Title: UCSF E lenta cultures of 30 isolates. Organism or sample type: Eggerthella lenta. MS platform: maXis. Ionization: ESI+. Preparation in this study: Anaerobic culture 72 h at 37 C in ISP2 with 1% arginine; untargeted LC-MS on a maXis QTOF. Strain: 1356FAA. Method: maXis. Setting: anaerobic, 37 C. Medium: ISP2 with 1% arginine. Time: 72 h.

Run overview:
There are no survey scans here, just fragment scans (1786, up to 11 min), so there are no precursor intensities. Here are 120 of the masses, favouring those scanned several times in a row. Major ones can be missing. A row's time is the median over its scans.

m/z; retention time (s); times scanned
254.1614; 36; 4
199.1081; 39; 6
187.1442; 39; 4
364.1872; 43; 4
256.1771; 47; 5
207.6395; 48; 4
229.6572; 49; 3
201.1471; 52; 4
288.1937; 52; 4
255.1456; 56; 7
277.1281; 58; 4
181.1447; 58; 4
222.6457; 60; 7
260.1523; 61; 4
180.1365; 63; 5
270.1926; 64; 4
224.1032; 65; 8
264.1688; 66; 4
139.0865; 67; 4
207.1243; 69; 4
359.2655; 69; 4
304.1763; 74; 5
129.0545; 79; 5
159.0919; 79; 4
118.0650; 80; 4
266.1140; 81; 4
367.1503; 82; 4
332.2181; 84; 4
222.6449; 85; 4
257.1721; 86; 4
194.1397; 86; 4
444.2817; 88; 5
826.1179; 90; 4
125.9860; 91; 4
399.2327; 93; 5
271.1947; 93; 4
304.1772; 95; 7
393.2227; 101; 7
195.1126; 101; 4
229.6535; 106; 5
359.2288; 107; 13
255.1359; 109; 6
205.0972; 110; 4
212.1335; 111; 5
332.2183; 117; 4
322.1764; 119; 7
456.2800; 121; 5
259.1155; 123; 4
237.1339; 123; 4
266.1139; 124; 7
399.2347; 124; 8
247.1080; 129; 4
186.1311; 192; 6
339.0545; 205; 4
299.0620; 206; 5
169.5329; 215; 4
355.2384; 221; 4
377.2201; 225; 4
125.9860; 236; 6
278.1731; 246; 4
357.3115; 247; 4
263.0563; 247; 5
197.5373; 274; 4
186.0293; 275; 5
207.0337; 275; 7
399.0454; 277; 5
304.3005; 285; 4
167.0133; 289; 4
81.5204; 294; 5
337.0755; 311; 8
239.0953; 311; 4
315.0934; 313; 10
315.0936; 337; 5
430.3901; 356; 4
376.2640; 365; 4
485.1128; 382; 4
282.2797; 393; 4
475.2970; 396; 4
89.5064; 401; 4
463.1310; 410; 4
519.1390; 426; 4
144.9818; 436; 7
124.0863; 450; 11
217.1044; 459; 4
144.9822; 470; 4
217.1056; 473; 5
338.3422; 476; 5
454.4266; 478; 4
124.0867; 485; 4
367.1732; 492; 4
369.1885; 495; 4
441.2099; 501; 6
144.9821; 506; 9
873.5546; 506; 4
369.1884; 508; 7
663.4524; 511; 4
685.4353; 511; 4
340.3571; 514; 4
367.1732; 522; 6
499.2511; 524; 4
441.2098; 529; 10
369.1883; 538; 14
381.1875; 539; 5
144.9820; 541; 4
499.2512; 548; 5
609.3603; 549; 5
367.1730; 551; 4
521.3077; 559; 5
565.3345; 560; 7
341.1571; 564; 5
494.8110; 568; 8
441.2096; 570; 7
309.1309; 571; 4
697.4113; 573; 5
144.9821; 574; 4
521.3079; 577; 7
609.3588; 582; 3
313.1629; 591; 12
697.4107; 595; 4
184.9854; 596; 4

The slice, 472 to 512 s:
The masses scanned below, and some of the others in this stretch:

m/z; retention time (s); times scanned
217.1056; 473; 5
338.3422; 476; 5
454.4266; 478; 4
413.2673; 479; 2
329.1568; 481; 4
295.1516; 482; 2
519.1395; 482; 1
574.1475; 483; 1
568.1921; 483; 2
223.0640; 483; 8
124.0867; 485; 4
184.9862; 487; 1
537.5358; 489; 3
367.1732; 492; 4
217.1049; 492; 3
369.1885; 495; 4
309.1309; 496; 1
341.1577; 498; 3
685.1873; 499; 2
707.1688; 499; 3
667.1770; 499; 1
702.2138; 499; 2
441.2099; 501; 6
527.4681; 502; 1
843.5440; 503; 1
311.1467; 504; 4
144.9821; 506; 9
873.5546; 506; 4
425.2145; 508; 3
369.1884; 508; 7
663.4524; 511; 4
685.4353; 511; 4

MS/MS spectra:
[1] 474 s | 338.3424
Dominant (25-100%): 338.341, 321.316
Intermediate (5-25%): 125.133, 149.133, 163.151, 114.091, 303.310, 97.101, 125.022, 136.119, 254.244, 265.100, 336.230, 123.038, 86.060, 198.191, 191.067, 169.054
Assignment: Ion formula C22H44NO+; adduct and structure open.

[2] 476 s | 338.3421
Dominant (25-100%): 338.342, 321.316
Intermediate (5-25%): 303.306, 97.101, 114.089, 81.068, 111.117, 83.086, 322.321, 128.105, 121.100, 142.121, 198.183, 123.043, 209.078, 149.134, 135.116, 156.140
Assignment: Tentatively the lipid FA 22:1 amide (C22H43NO, [M+H]+).

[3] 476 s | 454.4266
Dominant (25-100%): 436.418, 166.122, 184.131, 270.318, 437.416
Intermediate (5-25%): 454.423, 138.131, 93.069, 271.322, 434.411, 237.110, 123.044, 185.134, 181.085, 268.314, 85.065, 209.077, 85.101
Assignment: Ion formula C28H56NO3+; adduct and structure open. This scan alone may not settle the call. (p = 0.96).
Fragment ions: 85.065 C5H9O+; 85.101 C6H13+; 93.069 C7H9+; 123.044 C7H7O2+; 166.122 C10H16NO+; 436.418 C28H54NO2+ (loss of H2O); 454.423 precursor

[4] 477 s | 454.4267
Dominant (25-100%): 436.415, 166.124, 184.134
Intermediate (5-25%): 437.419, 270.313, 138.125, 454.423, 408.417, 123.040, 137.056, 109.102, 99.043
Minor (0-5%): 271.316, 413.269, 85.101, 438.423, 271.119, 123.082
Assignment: Ion formula C28H56NO3+; adduct and structure open. This scan alone may not settle the call. (p = 0.95).
Fragment ions: 85.101 C6H13+; 109.102 C8H13+; 166.124 C10H16NO+; 184.134 C10H18NO2+; 436.415 C28H54NO2+ (loss of H2O); 454.423 precursor

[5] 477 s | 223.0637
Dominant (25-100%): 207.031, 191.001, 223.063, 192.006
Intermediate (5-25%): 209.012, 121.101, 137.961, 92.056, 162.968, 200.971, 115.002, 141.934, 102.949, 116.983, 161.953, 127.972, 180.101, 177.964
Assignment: Unknown.

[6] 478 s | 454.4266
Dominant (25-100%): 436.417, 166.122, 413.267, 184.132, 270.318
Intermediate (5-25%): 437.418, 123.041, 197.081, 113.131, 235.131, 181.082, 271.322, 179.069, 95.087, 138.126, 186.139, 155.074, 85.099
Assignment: Ion formula C28H56NO3+; adduct and structure open. (p = 0.96).
Fragment ions: 166.122 C10H16NO+; 184.132 C10H18NO2+; 436.417 C28H54NO2+ (loss of H2O)

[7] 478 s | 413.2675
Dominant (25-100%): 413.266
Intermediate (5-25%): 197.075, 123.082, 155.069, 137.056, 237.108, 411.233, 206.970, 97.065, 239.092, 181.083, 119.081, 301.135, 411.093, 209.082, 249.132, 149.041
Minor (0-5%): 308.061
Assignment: Best ion formula, uncertain: C24H38NaO4+.

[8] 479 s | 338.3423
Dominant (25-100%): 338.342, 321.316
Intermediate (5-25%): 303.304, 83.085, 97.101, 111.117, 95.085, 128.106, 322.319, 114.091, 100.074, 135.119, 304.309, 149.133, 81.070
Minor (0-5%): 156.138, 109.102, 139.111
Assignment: FA 22:1 amide, C22H43NO, [M+H]+ (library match). The chain is known only by its carbons and double bonds.
Fragment ions: 81.070 C6H9+; 83.085 C6H11+; 95.085 C7H11+; 97.101 C7H13+; 109.102 C8H13+; 111.117 C8H15+; 114.091 C6H12NO+; 128.106 C7H14NO+; 139.111 C9H15O+ (loss of C13H29N); 149.133 C11H17+; 156.138 C9H18NO+ (loss of C13H26); 303.304 C22H39+ (loss of H2O + NH3); 321.316 C22H41O+ (loss of NH3); 338.342 precursor

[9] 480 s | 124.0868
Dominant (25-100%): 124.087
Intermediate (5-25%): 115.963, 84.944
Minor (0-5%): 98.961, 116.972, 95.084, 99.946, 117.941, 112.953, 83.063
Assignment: Best ion formula, uncertain: C6H10N3+. This scan alone may not settle the call.

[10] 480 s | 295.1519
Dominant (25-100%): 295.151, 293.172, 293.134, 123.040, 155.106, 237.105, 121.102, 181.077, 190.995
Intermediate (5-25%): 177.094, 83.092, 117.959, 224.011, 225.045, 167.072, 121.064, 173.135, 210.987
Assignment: Best ion formula, uncertain: C12H19N6O3+. The call may need more than this one scan.

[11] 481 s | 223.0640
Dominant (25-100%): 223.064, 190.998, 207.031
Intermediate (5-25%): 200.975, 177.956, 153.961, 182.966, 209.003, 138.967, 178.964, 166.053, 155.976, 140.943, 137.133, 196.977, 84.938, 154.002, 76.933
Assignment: Unassigned.

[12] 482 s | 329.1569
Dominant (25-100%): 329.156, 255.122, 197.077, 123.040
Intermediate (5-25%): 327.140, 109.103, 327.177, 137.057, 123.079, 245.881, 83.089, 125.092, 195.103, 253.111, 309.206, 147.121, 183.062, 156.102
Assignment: Unassigned.

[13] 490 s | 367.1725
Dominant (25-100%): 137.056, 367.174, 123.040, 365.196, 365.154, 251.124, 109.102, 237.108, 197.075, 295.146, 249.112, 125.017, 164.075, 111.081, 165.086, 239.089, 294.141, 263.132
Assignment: Best ion formula, uncertain: C17H28NaO7+. The call may need more than this one scan.

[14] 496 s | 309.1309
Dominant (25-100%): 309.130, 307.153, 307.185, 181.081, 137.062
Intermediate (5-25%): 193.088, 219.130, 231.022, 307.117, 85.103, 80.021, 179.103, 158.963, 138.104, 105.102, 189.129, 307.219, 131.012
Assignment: Low-mass fragments fit 105.102 C4H13N2O+.

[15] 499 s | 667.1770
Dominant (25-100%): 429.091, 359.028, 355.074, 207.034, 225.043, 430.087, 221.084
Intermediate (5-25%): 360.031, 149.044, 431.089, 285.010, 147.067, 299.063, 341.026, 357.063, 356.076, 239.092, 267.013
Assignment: Reads as siloxane background ion. (p = 0.95)

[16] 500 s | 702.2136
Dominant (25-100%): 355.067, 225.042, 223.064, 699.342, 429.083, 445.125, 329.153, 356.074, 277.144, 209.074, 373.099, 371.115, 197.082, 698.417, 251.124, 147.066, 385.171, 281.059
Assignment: Reads as siloxane background ion. This scan alone may not settle the call. (p = 0.93)

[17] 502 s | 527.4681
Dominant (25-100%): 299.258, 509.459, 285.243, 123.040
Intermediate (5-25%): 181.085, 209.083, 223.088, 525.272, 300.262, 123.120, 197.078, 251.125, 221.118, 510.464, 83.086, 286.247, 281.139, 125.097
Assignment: Best ion formula, uncertain: C32H63O5+.
Fragment ions: 83.086 C6H11+; 125.097 C8H13O+; 285.243 C17H33O3+; 299.258 C18H35O3+; 509.459 C32H61O4+ (loss of H2O)

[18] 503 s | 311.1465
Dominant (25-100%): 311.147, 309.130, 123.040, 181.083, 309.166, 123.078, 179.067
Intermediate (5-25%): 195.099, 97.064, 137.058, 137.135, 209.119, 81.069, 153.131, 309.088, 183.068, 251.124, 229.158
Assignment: Best ion formula, uncertain: C14H24NaO6+. This scan alone may not settle the call.

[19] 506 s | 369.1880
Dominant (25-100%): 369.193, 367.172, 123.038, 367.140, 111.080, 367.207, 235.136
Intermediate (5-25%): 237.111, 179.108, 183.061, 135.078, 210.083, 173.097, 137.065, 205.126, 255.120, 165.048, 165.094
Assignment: Not annotated.

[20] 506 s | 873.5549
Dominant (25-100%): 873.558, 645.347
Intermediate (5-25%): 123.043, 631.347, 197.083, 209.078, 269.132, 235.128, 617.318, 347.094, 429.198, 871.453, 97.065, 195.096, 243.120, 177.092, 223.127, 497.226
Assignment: Not annotated.

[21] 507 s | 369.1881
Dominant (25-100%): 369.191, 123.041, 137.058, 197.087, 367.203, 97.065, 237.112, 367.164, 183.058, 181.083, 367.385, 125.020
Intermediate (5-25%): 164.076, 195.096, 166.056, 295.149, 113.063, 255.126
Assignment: Low-mass fragments fit 97.065 C6H9O+.

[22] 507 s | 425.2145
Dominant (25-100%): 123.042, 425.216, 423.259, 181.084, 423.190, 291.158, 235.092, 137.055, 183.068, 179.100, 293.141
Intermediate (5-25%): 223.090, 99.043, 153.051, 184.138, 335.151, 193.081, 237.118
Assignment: Best ion formula, uncertain: C20H34NaO8+. The call may need more than this one scan. Much of the strong signal is not assigned to this ion.

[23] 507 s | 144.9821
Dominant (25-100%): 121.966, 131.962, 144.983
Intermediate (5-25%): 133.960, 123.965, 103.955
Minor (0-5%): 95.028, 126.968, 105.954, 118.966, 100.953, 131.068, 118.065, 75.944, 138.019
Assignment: Reads as inorganic or metal-containing ion. (p = 0.80)

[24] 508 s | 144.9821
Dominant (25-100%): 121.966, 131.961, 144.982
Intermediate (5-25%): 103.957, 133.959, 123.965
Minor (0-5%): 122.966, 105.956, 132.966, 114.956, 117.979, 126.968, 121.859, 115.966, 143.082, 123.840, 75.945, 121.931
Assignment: Reads as inorganic or metal-containing ion. (p = 0.80)

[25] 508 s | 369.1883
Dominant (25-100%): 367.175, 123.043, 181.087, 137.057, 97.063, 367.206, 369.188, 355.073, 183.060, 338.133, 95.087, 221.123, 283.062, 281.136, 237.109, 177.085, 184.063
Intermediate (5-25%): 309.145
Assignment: Best ion formula, uncertain: C15H25N6O5+. The call may need more than this one scan. (p = 0.54).
Fragment ions: 123.043 C5H5N3O+•; 181.087 C10H13O3+ (loss of C5H12N6O2); 184.063 C9H6N5+; 237.109 C9H13N6O2+ (loss of C6H12O3); 281.136 C11H17N6O3+ (loss of C4H8O2); 369.188 precursor

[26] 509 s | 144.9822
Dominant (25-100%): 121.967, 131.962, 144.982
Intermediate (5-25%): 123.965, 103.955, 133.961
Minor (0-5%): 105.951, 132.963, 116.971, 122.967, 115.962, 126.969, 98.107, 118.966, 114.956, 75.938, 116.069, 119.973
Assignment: Reads as inorganic or metal-containing ion. (p = 0.80)

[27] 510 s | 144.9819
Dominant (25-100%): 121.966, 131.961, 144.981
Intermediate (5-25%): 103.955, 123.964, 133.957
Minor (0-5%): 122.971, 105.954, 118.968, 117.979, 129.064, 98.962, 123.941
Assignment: Reads as inorganic or metal-containing ion. (p = 0.80)

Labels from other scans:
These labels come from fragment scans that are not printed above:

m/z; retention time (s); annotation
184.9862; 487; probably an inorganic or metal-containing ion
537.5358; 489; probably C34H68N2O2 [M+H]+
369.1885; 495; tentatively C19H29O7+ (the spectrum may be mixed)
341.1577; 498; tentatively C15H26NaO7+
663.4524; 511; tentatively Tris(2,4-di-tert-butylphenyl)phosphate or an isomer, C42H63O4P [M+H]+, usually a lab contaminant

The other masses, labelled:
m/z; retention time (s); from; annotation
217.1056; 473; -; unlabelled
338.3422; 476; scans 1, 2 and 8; putatively FA 22:1 amide, C22H43NO [M+H]+, usually a lab contaminant
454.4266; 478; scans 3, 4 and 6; probably C28H56NO3+
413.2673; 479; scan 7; tentatively C24H38NaO4+
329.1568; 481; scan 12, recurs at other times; unlabelled (perhaps background, or a peak's tail)
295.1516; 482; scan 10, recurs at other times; tentatively C12H19N6O3+ (perhaps background, or a peak's tail)
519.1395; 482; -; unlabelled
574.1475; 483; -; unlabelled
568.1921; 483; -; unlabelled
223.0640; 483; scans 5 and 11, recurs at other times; unlabelled (perhaps background, or a peak's tail)
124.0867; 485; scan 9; tentatively C6H10N3+
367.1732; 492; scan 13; tentatively C17H28NaO7+
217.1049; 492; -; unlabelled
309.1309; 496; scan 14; unlabelled
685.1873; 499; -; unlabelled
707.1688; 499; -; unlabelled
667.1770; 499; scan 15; probably a siloxane background ion
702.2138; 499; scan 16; probably a siloxane background ion
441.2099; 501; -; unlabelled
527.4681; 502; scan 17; tentatively C32H63O5+
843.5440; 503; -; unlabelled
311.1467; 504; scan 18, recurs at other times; tentatively C14H24NaO6+ (perhaps background, or a peak's tail)
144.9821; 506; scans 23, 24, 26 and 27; probably an inorganic or metal-containing ion
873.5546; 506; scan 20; unlabelled
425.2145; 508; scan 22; tentatively C20H34NaO8+ (the spectrum may be mixed)
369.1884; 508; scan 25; tentatively C15H25N6O5+
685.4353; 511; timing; probably [M+Na]+ of the molecule that gives 663.4524 (tentatively Tris(2,4-di-tert-butylphenyl)phosphate or an isomer), usually a lab contaminant

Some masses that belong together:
- At 511 s, 2 masses probably come from one molecule, tentatively Tris(2,4-di-tert-butylphenyl)phosphate or an isomer (C42H63O4P), usually a lab contaminant: 663.4524 [M+H]+ and 685.4353 [M+Na]+.